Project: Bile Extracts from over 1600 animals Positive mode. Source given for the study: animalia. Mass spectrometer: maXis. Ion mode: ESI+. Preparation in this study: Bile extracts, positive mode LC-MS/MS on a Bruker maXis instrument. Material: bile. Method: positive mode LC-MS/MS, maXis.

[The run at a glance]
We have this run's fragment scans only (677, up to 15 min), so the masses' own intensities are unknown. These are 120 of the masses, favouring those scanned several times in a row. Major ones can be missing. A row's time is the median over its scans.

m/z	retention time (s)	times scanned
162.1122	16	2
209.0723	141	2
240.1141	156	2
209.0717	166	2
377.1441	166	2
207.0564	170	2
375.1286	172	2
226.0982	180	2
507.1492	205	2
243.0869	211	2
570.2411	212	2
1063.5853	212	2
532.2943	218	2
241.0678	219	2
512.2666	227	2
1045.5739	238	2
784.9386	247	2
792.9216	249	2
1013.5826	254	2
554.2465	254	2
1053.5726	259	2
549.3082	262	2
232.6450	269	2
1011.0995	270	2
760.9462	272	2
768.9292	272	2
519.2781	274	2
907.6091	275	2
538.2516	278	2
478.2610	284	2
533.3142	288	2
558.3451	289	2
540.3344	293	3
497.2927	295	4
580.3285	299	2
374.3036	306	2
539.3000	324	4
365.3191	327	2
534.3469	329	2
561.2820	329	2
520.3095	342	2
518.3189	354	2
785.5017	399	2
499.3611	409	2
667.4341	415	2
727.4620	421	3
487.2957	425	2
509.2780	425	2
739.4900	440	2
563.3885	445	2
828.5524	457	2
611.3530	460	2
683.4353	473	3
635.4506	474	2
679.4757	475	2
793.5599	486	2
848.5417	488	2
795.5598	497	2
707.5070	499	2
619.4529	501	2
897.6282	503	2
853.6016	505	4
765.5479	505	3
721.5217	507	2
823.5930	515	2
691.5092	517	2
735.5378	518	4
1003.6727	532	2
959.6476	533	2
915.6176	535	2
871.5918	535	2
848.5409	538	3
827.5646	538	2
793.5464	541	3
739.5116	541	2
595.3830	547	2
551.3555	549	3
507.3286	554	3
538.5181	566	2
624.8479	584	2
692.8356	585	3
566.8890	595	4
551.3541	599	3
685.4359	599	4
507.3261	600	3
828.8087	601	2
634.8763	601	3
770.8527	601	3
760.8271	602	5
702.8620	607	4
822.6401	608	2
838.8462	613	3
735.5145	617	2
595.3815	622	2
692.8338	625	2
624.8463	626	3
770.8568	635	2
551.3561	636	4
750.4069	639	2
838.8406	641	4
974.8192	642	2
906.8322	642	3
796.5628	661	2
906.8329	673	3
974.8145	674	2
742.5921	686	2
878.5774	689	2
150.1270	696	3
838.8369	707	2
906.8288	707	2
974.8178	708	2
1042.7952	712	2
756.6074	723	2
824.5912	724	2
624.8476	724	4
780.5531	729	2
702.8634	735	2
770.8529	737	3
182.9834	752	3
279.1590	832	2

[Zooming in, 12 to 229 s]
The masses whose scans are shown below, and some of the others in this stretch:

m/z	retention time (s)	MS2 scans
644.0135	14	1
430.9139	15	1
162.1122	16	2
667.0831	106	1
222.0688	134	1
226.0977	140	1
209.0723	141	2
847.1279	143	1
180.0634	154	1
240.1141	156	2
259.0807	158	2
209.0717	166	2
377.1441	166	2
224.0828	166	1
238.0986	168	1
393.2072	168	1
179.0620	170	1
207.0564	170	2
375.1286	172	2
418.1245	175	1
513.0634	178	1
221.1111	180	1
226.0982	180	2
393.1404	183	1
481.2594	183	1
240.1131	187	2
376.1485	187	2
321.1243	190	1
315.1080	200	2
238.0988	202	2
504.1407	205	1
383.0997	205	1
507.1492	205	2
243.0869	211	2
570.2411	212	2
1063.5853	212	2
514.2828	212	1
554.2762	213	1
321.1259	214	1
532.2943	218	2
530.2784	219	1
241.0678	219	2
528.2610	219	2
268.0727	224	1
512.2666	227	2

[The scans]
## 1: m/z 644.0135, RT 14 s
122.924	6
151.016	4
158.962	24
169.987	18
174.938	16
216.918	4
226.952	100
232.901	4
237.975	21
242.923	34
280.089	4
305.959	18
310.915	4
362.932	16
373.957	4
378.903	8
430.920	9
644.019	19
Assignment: Reads as inorganic or metal-containing ion.

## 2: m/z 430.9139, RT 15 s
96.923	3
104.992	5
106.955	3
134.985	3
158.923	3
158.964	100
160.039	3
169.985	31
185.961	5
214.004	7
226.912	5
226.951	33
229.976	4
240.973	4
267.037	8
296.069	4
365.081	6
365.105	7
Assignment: Reads as salt cluster ion. This scan alone may not settle the call.

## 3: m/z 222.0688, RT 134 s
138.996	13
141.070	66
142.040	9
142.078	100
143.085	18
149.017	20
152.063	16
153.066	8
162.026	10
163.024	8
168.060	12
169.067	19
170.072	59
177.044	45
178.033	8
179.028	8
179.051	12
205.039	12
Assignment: Composition C12H13ClNO+; not identified further. This scan alone may not settle the call.

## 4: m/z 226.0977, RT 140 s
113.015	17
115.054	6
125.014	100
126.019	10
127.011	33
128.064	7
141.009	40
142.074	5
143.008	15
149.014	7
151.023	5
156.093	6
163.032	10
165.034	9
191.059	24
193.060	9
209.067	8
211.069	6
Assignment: Tentative composition C12H17ClNO+. This spectrum alone may not be enough to confirm it.
Assigned peaks: 149.014 C9H6Cl+ | 141.009 C7H6ClO+ (C5H11N lost) | 125.014 C7H6Cl+ (C5H11NO lost) | 115.054 C9H7+ | 113.015 C6H6Cl+ (C6H11NO lost)

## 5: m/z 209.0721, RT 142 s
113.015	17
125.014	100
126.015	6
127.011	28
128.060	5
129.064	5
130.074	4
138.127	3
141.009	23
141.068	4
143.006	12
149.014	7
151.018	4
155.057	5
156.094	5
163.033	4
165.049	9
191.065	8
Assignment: Tentative composition C12H14ClO+. This spectrum alone may not be enough to confirm it.
Structure candidates for C12H13ClO [M+H]+, most likely first: (2-chlorophenyl)-cyclopentylmethanone, O=C(c1ccccc1Cl)C1CCCC1, p=13% | (4-chlorophenyl)-cyclopentylmethanone, O=C(c1ccc(Cl)cc1)C1CCCC1, p=5% | something else, p=82%
Assigned peaks: 149.014 C9H6Cl+ (C3H8O lost) | 141.009 C7H6ClO+ (C5H8 lost) | 125.014 C7H6Cl+ (C5H8O lost) | 113.015 C6H6Cl+ (C6H8O lost)

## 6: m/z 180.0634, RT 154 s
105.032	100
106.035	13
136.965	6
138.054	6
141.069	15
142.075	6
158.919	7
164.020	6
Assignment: Tentative composition C9H10NO3+. This ion alone may not settle the call. Much of the strong signal is not assigned to this ion.

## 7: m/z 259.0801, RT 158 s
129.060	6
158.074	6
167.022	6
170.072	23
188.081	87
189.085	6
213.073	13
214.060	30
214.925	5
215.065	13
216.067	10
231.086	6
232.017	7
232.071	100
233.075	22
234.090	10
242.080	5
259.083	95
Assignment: Losses from the precursor: HCN to 232.071, CH3NO to 214.060.

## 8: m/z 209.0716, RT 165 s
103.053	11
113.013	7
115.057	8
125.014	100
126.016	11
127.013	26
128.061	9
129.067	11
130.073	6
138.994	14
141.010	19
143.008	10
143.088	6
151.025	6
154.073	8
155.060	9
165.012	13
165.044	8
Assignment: Tentative composition C12H14ClO+.
Assigned peaks: 141.010 C7H6ClO+ (C5H8 lost) | 138.994 C7H4ClO+ (C5H10 lost) | 125.014 C7H6Cl+ (C5H8O lost)

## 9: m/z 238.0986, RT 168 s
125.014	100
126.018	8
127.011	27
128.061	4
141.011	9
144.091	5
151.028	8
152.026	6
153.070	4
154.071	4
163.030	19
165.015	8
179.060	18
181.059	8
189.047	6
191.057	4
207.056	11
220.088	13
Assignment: Tentatively Ketamine, CNC1(c2ccccc2Cl)CCCCC1=O (C13H16ClNO, [M+H]+). Likely class: Benzene and substituted derivatives.
Structure candidates for C13H16ClNO [M+H]+, most likely first: Ketamine, CNC1(c2ccccc2Cl)CCCCC1=O, p=56% | 1-(2-chlorophenyl)-2-methyliminocyclohexan-1-ol, CN=C1CCCCC1(O)c1ccccc1Cl, p=5% | something else, p=39%
Assigned peaks: 220.088 C13H15ClN+ (H2O lost) | 207.056 C12H12ClO+ (CH5N lost) | 189.047 C12H10Cl+ | 179.060 C11H12Cl+ (C2H5NO lost) | 163.030 C10H8Cl+ (C3H9NO lost) | 152.026 C8H7ClN+ (C5H10O lost) | 141.011 C7H6ClO+ (C6H11N lost) | 125.014 C7H6Cl+ (C6H11NO lost)

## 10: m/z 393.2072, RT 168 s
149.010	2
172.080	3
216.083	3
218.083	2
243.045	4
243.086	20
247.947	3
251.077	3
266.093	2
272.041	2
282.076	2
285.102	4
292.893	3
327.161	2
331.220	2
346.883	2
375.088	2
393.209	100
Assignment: Tentative composition C16H34NaO9+. This ion alone may not settle the call.

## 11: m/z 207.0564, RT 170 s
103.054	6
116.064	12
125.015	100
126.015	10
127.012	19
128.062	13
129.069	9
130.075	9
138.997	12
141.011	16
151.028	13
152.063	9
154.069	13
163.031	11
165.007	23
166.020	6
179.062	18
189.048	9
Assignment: Tentative composition C12H12ClO+.
Assigned peaks: 179.062 C11H12Cl+ (CO lost) | 163.031 C10H8Cl+ (C2H4O lost) | 129.069 C10H9+ (C2H3ClO lost) | 128.062 C10H8+• | 125.015 C7H6Cl+ (C5H6O lost) | 103.054 C8H7+ (C4H5ClO lost)

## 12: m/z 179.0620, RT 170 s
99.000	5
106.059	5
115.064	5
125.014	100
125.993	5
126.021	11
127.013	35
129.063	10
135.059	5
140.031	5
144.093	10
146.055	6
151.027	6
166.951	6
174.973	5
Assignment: Tentative composition C11H12Cl+. Possibly formed in the source.
Assigned peaks: 126.021 C7H7Cl+• | 125.014 C7H6Cl+ (C4H6 lost) | 99.000 C5H4Cl+ (C6H8 lost)

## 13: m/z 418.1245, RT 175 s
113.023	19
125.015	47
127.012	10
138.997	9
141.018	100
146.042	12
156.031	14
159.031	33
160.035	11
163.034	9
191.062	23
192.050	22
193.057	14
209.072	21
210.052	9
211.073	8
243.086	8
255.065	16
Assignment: By mass alone: 113.023 C5H5O3+.

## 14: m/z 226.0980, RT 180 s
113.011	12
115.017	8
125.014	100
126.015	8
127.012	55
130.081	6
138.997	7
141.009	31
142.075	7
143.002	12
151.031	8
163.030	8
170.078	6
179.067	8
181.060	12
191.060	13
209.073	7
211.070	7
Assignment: Tentative composition C12H17ClNO+. Likely class: Benzene and substituted derivatives.
Assigned peaks: 209.073 C12H14ClO+ (NH3 lost) | 163.030 C10H8Cl+ | 151.031 C9H8Cl+ (C3H9NO lost) | 141.009 C7H6ClO+ (C5H11N lost) | 125.014 C7H6Cl+ (C5H11NO lost)

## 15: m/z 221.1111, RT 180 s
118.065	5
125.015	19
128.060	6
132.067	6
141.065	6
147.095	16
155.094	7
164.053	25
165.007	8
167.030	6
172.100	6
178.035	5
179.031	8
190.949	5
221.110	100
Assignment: Tentatively Xylazine, Cc1cccc(C)c1NC1=NCCCS1 or a related isomer (C12H16N2S, [M+H]+).

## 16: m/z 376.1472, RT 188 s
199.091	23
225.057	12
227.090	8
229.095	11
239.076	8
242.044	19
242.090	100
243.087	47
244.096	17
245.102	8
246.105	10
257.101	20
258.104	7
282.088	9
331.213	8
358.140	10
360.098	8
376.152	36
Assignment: Tentative composition C18H22N3O6+.
Structure candidates for C18H21N3O6 [M+H]+, most likely first: Cc1cc2cc3c(=O)[nH]c(=O)nc-3n(CC(O)C(O)C(O)CO)c2cc1C, p=48% | something else, p=52%
Assigned peaks: 376.152 C18H22N3O6+ (precursor) | 358.140 C18H20N3O5+ (H2O lost) | 257.101 C12H17O6+ (C6H5N3 lost) | 245.102 C11H17O6+ (C7H5N3 lost) | 243.087 C14H13NO3+• | 242.090 C13H12N3O2+ (C5H10O4 lost) | 242.044 C13H8NO4+ (C5H14N2O2 lost) | 229.095 C13H13N2O2+ (C5H9NO4 lost) | 227.090 C11H15O5+ (C7H7N3O lost) | 199.091 C5H15N2O6+ (C13H7N lost)

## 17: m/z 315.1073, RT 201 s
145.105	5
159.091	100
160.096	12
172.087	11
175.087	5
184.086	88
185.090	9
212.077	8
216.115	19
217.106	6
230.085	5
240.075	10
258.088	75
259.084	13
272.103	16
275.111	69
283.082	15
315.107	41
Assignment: Tentative composition C15H15N4O4+.
Structure candidates for C15H14N4O4 [M+H]+, most likely first: COC(=O)Cn1c2nc(=O)[nH]c(=O)c-2nc2cc(C)c(C)cc21 (in silico), p=11% | Cc1cc2nc3c(=O)n(CC(=O)O)c(=O)nc-3n(C)c2cc1C, p=3% | something else, p=86%
Assigned peaks: 315.107 C15H15N4O4+ (precursor) | 283.082 C14H11N4O3+ (CH4O lost) | 272.103 C14H14N3O3+ (HNCO lost) | 259.084 C14H13NO4+• | 240.075 C13H10N3O2+ (C2H5NO2 lost) | 184.086 C11H10N3+ (C4H5NO4 lost) | 175.087 C10H11N2O+ (C5H4N2O3 lost) | 172.087 C10H10N3+ (C5H5NO4 lost) | 159.091 C10H11N2+ (C5H4N2O4 lost)

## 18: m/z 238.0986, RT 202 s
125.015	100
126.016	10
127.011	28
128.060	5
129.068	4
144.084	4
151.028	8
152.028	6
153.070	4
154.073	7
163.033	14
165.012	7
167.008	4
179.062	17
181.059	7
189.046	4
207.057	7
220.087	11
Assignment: Losses from the precursor: H2O to 220.087. Formula candidates: C13H17ClNO+ 0.30; C12H17NO2P+ 0.11.

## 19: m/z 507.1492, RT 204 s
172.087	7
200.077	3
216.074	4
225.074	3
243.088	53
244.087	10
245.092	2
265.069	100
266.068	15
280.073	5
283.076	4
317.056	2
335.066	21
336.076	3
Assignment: Tentative composition C24H20N8NaO4+.
Assigned peaks: 266.068 C16H9N3Na+ | 216.074 C9H11N3NaO2+ | 172.087 C10H10N3+

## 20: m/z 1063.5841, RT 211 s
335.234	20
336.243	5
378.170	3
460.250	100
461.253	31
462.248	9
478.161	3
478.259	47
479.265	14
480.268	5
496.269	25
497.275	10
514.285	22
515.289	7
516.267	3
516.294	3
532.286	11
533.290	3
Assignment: Ion C52H91N2O16S2+, likely [2M+H]+ of C26H45NO8S; structure open. This ion alone may not settle the call.

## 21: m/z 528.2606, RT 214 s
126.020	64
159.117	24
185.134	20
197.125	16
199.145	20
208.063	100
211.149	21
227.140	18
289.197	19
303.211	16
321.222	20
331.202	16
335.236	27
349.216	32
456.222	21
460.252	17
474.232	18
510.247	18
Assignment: Tentative composition C26H42NO8S+. This scan alone may not settle the call.
Assigned peaks: 510.247 C26H40NO7S+ (H2O lost) | 474.232 C26H36NO5S+ (3 H2O lost) | 456.222 C26H34NO4S+ | 335.236 C24H31O+ | 289.197 C19H29S+ | 211.149 C16H19+ | 208.063 C7H14NO4S+ | 185.134 C11H21S+ | 126.020 C2H8NO3S+

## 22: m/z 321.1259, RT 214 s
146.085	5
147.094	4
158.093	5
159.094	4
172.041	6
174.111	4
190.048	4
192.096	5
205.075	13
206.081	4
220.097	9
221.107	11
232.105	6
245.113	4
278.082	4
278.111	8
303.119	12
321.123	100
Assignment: Not annotated.

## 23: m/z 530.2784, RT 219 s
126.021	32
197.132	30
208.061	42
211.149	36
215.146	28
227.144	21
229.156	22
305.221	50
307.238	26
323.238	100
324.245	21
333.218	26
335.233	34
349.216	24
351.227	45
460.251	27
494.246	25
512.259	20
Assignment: Tentative composition C26H44NO8S+. This scan alone may not settle the call.
Assigned peaks: 333.218 C24H29O+ | 323.238 C20H35OS+ | 229.156 C16H21O+ | 227.144 C13H23OS+ | 215.146 C12H23OS+ | 211.149 C16H19+ | 197.132 C15H17+ | 126.021 C2H8NO3S+

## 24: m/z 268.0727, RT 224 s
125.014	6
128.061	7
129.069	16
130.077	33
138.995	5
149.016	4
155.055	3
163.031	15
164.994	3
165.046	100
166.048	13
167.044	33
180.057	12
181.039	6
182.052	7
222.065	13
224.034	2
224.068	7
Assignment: Ion C13H15ClNO3+, likely [M+H]+ of C13H14ClNO3; structure open.
Assigned peaks: 180.057 C10H11ClN+ (C3H4O3 lost) | 165.046 C10H10Cl+ (C3H5NO3 lost) | 163.031 C10H8Cl+ (C3H7NO3 lost) | 138.995 C7H4ClO+ (C6H11NO2 lost) | 130.077 C10H10+• | 129.069 C10H9+ (C3H6ClNO3 lost) | 125.014 C7H6Cl+ (C6H9NO3 lost)

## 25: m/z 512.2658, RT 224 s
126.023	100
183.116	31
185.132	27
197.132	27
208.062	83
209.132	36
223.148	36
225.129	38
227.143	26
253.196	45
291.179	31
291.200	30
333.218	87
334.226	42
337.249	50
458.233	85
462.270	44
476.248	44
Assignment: Ion C26H42NO7S+, likely [M+H]+ of C26H41NO7S; structure open. Likely class: Steroids and steroid derivatives. This scan alone may not settle the call.
Assigned peaks: 476.248 C26H38NO5S+ (2 H2O lost) | 458.233 C26H36NO4S+ (3 H2O lost) | 337.249 C24H33O+ | 334.226 C24H30O+• | 291.200 C18H29NS+• | 227.143 C16H19O+ | 225.129 C13H21OS+ | 223.148 C17H19+ | 209.132 C16H17+ | 208.062 C7H14NO4S+ | 197.132 C15H17+ | 185.132 C14H17+ | 183.116 C14H15+

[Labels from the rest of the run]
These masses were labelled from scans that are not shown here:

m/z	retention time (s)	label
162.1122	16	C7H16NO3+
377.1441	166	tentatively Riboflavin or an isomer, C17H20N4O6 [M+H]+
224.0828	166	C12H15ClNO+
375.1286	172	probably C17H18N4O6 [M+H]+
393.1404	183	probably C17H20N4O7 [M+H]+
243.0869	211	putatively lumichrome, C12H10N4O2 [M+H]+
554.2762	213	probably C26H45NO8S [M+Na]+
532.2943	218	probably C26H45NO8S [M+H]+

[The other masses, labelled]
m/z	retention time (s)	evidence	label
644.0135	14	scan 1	probably an inorganic or metal-containing ion
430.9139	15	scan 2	probably a salt cluster ion
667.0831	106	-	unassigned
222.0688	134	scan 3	probably C12H13ClNO+
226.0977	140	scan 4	tentatively C12H17ClNO+
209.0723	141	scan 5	tentatively C12H14ClO+
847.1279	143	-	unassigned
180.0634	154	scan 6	tentatively C9H10NO3+ (the spectrum may be mixed)
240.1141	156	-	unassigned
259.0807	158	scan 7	unassigned
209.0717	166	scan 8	tentatively C12H14ClO+
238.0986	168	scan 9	tentatively Ketamine, C13H16ClNO [M+H]+
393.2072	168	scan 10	tentatively C16H34NaO9+
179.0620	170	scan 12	tentatively C11H12Cl+
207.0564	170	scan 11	tentatively C12H12ClO+
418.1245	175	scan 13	unassigned
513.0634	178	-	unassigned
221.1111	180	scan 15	tentatively Xylazine or an isomer, C12H16N2S [M+H]+
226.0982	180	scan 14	tentatively C12H17ClNO+
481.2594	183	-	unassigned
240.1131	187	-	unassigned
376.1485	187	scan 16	tentatively C18H22N3O6+
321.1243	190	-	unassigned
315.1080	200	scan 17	tentatively C15H15N4O4+
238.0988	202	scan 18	unassigned
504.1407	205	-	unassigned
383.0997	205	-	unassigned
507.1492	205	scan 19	tentatively C24H20N8NaO4+
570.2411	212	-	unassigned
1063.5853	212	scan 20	probably C26H45NO8S [2M+H]+
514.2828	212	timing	probably [M+H-H2O]+ of the molecule that gives 1063.5853 (C26H45NO8S)
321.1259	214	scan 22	unassigned
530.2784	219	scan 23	tentatively C26H44NO8S+
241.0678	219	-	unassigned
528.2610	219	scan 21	tentatively C26H42NO8S+
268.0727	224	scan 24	probably C13H14ClNO3 [M+H]+
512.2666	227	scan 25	probably C26H41NO7S [M+H]+

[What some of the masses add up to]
- At 212 s, 2 masses probably come from one molecule, C26H45NO8S: 1063.5853 [2M+H]+ and 514.2828 [M+H-H2O]+.